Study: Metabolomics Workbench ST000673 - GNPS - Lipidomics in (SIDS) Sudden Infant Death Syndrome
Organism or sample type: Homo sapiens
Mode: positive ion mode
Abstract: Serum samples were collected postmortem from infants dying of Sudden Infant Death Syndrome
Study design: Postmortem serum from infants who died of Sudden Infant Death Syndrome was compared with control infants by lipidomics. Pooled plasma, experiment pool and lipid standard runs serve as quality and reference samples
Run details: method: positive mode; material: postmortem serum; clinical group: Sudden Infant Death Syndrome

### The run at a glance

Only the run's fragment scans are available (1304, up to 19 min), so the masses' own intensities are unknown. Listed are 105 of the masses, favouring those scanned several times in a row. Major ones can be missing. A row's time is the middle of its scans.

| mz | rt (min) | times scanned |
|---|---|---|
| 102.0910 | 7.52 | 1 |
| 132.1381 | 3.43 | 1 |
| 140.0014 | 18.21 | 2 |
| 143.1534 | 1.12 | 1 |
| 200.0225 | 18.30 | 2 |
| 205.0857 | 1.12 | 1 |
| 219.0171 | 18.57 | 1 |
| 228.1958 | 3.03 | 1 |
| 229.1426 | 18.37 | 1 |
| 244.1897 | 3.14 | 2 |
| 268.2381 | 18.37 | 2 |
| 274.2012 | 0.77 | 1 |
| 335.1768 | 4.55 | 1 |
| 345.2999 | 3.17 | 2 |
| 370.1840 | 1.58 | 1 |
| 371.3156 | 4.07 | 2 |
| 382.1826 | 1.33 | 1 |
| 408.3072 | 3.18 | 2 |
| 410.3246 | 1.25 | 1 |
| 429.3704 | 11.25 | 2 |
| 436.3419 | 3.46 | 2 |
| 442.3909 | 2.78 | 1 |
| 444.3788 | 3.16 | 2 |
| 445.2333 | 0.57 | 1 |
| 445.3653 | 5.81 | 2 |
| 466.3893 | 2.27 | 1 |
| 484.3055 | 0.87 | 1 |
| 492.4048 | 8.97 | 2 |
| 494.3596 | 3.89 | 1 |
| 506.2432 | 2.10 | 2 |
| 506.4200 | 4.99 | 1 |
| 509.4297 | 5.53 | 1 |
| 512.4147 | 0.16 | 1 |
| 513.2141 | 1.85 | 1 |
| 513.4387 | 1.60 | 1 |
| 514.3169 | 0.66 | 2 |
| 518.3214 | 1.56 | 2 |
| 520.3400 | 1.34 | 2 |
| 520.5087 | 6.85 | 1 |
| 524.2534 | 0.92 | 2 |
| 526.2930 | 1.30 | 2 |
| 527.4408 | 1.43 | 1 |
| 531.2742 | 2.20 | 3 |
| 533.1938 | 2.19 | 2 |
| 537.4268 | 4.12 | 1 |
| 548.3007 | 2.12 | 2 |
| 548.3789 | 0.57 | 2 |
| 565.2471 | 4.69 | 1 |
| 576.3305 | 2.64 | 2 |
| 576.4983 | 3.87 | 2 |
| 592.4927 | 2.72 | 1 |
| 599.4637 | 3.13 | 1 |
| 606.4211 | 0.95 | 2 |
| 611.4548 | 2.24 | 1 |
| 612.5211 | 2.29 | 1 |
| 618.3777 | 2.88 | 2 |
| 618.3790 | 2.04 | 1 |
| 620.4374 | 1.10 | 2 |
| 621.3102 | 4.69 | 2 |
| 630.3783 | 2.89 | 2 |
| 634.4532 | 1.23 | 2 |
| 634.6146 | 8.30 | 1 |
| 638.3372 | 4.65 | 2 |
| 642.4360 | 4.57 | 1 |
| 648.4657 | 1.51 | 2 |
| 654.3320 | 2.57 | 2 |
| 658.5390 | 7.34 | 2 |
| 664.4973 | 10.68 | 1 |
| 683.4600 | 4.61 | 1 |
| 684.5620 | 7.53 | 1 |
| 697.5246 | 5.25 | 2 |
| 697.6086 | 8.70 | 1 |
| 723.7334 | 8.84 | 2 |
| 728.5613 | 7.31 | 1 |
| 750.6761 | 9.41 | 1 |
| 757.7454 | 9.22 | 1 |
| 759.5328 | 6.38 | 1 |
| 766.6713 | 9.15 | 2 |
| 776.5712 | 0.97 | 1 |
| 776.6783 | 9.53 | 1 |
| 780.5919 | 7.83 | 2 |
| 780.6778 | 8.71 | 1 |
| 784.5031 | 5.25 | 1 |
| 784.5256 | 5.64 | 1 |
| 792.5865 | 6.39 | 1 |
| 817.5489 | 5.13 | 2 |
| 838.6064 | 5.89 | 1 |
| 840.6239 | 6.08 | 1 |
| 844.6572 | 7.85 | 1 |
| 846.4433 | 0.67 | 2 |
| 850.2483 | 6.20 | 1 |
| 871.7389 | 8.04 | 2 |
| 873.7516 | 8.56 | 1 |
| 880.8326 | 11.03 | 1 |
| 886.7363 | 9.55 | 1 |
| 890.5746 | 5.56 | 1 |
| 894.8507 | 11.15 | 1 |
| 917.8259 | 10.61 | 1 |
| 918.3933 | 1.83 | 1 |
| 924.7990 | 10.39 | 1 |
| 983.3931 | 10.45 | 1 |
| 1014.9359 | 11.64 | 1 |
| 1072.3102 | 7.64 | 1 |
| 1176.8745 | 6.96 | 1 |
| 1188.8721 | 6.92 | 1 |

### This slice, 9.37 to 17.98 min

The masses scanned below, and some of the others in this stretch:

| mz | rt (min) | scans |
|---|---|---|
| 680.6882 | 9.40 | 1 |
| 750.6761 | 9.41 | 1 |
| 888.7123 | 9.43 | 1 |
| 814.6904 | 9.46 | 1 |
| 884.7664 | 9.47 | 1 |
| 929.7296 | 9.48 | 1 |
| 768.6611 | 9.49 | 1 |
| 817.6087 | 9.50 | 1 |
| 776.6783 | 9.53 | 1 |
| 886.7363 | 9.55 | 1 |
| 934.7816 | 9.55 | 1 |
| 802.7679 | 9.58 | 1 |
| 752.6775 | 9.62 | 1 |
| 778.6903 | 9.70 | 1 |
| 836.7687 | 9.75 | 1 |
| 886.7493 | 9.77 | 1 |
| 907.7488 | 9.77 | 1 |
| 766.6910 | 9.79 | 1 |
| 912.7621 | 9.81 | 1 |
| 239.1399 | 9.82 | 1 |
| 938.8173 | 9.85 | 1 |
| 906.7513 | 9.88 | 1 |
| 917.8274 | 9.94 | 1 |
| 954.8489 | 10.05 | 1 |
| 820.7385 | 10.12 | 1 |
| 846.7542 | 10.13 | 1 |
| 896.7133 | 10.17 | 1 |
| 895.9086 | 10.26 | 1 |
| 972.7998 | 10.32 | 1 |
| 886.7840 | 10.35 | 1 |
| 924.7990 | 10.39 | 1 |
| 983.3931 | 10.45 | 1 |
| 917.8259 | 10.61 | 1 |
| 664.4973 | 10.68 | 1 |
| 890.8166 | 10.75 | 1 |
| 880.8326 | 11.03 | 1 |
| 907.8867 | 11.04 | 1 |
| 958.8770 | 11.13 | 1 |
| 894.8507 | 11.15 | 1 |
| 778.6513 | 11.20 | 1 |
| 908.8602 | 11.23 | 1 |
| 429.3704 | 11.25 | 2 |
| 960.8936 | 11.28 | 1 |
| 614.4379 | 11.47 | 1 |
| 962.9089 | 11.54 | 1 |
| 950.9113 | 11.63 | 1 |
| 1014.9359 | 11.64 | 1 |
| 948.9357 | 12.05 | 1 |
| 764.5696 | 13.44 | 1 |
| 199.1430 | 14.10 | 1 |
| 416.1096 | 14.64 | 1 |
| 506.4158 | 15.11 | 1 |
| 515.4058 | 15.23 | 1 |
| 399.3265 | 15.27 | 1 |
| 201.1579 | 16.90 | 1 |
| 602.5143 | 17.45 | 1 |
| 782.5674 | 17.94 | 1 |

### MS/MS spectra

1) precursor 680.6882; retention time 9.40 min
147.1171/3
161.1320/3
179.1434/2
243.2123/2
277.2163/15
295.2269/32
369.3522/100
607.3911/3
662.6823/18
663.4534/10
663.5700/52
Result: Ion C44H90NO3+, likely [M+H]+ of C44H89NO3; structure open.
Peak formulas, by exact mass: 662.6823 = C44H88NO2+ loss of H2O; 369.3522 = C27H45+

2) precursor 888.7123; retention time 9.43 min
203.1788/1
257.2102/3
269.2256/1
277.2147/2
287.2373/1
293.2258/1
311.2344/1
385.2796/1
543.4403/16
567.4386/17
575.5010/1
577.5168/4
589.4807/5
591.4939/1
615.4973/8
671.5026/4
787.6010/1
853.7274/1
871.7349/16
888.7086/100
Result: [M+NH4]+ of TG 54:10, C57H90O6 (rule-based lipid annotation).
Peak formulas, by exact mass: 888.7086 = precursor; 671.5026 = C45H67O4+; 615.4973 = C39H67O5+; 589.4807 = C37H65O5+; 543.4403 = C35H59O4+; 287.2373 = C20H31O+; 269.2256 = C20H29+; 257.2102 = C15H29O3+; 203.1788 = C15H23+

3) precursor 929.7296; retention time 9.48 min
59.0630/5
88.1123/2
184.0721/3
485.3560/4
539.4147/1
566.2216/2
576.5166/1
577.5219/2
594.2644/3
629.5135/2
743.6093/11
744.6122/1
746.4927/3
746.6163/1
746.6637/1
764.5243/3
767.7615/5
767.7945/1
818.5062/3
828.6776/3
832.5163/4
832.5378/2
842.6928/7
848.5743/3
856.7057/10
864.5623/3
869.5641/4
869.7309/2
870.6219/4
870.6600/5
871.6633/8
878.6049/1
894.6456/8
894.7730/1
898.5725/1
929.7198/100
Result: Losses from the precursor: C3H9N to 870.6600. By mass alone: 88.1123 C5H14N+.

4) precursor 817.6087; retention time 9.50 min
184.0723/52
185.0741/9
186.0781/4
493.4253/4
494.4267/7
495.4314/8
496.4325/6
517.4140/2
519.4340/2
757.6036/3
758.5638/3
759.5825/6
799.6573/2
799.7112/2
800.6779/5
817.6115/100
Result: Tentatively the lipid PC 36:3;O (C44H82NO9P, [M+NH4]+).
Peak formulas, by exact mass: 817.6115 = precursor; 517.4140 = C28H58N2O4P+; 493.4253 = C31H57O4+

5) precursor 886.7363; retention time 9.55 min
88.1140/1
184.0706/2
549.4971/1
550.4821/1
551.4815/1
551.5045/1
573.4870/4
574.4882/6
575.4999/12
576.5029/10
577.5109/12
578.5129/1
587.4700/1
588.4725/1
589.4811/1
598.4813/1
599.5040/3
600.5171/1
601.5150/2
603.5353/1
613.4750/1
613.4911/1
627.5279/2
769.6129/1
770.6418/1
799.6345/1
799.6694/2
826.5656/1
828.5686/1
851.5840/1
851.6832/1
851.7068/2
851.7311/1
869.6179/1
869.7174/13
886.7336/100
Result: Best ion formula, uncertain: C55H98NO7+. The selected precursor is its M+2 isotope peak.

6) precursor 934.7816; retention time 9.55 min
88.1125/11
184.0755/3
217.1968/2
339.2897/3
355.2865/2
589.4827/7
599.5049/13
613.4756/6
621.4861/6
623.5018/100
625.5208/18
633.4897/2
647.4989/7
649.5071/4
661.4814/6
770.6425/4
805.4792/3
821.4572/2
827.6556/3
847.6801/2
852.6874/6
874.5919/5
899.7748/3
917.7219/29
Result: Level 4: C60H104NO6+.
Peak formulas, by exact mass: 625.5208 = C41H69O4+; 623.5018 = C41H67O4+; 621.4861 = C41H65O4+; 599.5049 = C39H67O4+; 589.4827 = C37H65O5+; 88.1125 = C5H14N+

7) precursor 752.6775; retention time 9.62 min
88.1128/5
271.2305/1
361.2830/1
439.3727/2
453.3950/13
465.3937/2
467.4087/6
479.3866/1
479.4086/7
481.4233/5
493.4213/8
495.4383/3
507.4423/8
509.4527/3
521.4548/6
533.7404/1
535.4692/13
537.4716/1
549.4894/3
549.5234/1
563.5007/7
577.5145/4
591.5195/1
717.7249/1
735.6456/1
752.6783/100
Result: Ion formula C46H90NO6+; adduct and structure open. Likely class: Glycerolipids. This scan alone may not settle the call.
Peak formulas, by exact mass: 752.6783 = precursor; 549.5234 = C36H69O3+; 549.4894 = C35H65O4+; 521.4548 = C33H61O4+; 507.4423 = C32H59O4+; 479.4086 = C30H55O4+; 467.4087 = C29H55O4+; 465.3937 = C29H53O4+; 453.3950 = C28H53O4+

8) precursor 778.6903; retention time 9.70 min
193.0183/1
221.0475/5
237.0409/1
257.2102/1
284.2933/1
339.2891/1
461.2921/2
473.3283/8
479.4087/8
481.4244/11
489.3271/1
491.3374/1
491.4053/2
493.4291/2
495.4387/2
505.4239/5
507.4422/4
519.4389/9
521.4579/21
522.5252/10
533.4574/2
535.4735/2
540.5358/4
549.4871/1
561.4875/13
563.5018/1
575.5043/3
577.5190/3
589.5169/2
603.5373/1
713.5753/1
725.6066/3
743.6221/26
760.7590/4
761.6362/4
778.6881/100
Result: The ion is best explained as C48H92NO6+.
Peak formulas, by exact mass: 778.6881 = precursor; 589.5169 = C38H69O4+; 577.5190 = C37H69O4+; 575.5043 = C37H67O4+; 563.5018 = C36H67O4+; 561.4875 = C36H65O4+; 549.4871 = C35H65O4+; 540.5358 = C34H70NO3+; 535.4735 = C34H63O4+; 533.4574 = C34H61O4+; 522.5252 = C34H68NO2+; 521.4579 = C33H61O4+; 519.4389 = C33H59O4+; 507.4422 = C32H59O4+; 505.4239 = C32H57O4+; 481.4244 = C30H57O4+; 479.4087 = C30H55O4+

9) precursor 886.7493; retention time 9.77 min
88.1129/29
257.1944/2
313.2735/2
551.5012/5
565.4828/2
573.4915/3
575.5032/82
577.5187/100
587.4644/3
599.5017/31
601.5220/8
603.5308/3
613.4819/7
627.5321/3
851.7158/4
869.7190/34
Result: Ion formula C55H100NO7+; adduct and structure open.
Peak formulas, by exact mass: 613.4819 = C39H65O5+; 601.5220 = C39H69O4+; 599.5017 = C39H67O4+; 577.5187 = C37H69O4+; 575.5032 = C37H67O4+

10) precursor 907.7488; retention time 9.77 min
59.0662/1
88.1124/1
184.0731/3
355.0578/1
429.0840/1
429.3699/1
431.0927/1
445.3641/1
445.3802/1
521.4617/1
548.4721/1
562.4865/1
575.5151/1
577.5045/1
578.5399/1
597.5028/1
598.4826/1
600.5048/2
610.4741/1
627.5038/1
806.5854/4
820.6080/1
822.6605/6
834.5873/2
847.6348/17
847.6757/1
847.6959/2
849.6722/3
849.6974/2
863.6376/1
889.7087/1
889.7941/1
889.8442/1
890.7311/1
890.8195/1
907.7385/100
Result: Best ion formula, uncertain: C57H99N2O6+. Another ion of the same compound would help confirm this.

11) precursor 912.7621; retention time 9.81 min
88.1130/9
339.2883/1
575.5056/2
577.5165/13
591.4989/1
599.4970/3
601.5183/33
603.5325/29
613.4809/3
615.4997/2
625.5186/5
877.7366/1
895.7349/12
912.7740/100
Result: Ion formula C57H102NO7+; adduct and structure open.
Peak formulas, by exact mass: 912.7740 = precursor; 625.5186 = C41H69O4+; 615.4997 = C39H67O5+; 613.4809 = C39H65O5+; 603.5325 = C39H71O4+; 601.5183 = C39H69O4+; 575.5056 = C37H67O4+

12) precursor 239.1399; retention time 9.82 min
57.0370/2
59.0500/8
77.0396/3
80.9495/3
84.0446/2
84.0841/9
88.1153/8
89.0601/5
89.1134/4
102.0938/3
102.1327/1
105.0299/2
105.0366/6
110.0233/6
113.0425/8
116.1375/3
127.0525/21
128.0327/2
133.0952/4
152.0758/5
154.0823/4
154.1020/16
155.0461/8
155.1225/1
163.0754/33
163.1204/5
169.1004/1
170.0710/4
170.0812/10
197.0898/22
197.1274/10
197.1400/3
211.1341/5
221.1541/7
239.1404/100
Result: By mass alone: 170.0710 C10H8N3+, 110.0233 C5H4NO2+, 89.0601 C4H9O2+, 84.0446 C4H6NO+, 59.0500 C3H7O+. Possible markers: 89.0601 (polyethylene glycol unit).

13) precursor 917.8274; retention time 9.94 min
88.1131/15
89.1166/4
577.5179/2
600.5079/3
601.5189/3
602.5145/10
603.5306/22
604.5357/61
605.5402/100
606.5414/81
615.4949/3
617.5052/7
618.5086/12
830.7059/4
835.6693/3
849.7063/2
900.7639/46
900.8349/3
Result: Best ion formula, uncertain: C57H109N2O6+. Another ion of the same compound would help confirm this.

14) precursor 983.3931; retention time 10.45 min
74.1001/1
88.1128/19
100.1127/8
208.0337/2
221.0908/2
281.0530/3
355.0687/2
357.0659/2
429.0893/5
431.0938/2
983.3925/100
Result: By mass alone: 100.1127 C6H14N+, 88.1128 C5H14N+.

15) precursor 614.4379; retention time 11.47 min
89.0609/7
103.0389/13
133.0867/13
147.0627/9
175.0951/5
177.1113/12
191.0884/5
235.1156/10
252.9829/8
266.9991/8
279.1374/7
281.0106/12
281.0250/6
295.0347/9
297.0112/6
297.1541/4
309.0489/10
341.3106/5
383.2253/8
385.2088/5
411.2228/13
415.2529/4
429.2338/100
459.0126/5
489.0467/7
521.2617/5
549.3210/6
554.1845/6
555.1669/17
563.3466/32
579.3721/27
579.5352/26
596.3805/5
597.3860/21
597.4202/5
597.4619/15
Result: By mass alone: 133.0867 C6H13O3+, 103.0389 C4H7O3+.

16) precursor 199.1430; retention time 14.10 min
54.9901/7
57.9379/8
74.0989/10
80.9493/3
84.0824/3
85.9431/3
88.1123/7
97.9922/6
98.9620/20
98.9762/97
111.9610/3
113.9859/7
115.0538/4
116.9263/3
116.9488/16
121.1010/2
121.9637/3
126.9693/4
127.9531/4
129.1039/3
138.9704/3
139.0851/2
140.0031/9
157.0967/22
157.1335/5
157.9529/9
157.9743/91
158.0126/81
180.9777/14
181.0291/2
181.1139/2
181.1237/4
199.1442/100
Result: Losses from the precursor: C3H6 to 157.0967. By mass alone: 88.1123 C5H14N+.

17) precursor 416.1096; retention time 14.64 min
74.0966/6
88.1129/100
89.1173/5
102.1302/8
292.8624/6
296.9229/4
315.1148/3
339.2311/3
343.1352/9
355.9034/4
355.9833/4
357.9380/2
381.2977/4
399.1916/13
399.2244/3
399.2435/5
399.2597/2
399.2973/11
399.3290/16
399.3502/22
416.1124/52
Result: By mass alone: 88.1129 C5H14N+, 74.0966 C4H12N+.

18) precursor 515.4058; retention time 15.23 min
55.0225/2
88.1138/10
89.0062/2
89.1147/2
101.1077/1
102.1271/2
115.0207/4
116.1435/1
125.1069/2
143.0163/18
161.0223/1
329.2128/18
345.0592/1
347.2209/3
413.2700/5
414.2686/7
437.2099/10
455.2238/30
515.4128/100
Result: By mass alone: 125.1069 C7H13N2+, 102.1271 C6H16N+.

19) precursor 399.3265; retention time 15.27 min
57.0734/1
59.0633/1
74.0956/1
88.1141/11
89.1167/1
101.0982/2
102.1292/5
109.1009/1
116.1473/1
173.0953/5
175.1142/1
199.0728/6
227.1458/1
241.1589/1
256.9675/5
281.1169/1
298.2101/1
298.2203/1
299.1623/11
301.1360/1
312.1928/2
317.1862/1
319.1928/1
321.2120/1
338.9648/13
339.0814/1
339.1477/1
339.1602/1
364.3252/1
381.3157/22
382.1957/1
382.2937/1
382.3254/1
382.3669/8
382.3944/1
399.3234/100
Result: Losses from the precursor: H2O to 381.3157. By mass alone: 109.1009 C8H13+.

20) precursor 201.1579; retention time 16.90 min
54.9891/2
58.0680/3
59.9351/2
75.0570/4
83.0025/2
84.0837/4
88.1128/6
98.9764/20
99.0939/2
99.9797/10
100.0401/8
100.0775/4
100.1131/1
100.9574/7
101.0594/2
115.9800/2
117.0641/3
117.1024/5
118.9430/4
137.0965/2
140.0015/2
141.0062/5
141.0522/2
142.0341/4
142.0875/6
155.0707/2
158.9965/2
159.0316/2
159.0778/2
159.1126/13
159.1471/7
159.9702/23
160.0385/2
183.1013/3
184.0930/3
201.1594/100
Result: Losses from the precursor: C2H2O to 159.1471. By mass alone: 88.1128 C5H14N+.

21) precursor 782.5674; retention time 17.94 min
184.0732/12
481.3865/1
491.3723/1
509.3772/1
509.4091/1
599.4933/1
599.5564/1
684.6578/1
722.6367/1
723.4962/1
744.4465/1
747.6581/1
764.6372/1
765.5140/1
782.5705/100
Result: Tentatively the lipid PC 36:4 (C44H80NO8P, [M+H]+).
Peak formulas, by exact mass: 782.5705 = precursor; 723.4962 = C41H72O8P+ loss of C3H9N; 509.3772 = C30H54O4P+; 491.3723 = C30H51O5+; 184.0732 = C5H15NO4P+

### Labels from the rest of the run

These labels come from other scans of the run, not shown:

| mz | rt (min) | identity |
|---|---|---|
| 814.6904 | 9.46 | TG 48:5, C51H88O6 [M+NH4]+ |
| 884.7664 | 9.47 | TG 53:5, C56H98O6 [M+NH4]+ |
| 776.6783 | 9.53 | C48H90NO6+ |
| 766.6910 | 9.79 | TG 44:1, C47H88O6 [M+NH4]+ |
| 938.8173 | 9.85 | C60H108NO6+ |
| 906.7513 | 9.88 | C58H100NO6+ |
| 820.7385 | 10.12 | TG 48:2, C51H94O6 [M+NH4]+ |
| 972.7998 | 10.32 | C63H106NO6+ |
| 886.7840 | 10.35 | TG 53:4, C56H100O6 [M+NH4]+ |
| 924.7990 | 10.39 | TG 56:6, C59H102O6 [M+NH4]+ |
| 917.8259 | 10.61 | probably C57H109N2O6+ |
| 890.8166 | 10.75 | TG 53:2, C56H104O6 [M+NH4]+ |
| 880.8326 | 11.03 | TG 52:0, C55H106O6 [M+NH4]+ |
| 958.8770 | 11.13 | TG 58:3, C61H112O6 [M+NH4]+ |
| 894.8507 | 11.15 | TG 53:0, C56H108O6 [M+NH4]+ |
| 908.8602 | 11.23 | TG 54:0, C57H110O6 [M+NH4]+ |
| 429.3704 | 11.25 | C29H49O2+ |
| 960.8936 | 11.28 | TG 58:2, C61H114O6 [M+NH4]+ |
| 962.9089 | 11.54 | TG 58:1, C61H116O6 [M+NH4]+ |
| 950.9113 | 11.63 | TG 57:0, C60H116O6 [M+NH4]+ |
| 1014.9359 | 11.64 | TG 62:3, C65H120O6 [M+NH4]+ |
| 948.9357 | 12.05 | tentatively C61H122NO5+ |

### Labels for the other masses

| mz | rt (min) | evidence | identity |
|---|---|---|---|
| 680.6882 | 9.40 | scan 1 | probably C44H89NO3 [M+H]+ |
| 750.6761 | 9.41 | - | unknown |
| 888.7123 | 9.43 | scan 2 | TG 54:10, C57H90O6 [M+NH4]+ |
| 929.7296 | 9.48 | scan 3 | unknown |
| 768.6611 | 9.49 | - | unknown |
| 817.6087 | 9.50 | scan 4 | tentatively PC 36:3;O, C44H82NO9P [M+NH4]+ |
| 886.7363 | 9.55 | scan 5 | perhaps an isotope peak of C55H98NO7+ |
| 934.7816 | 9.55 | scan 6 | C60H104NO6+ |
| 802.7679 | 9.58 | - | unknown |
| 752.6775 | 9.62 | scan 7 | probably C46H90NO6+ |
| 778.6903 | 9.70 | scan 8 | C48H92NO6+ |
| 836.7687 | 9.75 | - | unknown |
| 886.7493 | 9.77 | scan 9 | C55H100NO7+ |
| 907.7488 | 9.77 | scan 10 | tentatively C57H99N2O6+ |
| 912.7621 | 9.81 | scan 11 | C57H102NO7+ |
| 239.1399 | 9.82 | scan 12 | unknown |
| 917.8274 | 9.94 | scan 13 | tentatively C57H109N2O6+ |
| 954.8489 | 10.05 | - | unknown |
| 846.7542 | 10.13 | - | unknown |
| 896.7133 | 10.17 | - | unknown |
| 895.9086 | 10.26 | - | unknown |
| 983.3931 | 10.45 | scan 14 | unknown |
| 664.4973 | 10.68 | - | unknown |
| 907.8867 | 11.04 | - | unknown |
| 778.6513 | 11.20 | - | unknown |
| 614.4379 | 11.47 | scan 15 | unknown |
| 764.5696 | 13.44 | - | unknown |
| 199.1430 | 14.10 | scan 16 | unknown |
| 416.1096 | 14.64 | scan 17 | unknown |
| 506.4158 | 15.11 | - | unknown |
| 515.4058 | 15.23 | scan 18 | unknown |
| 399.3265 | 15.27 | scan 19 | unknown |
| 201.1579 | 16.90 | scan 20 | unknown |
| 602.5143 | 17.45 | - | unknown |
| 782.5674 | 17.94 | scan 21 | tentatively PC 36:4, C44H80NO8P [M+H]+ |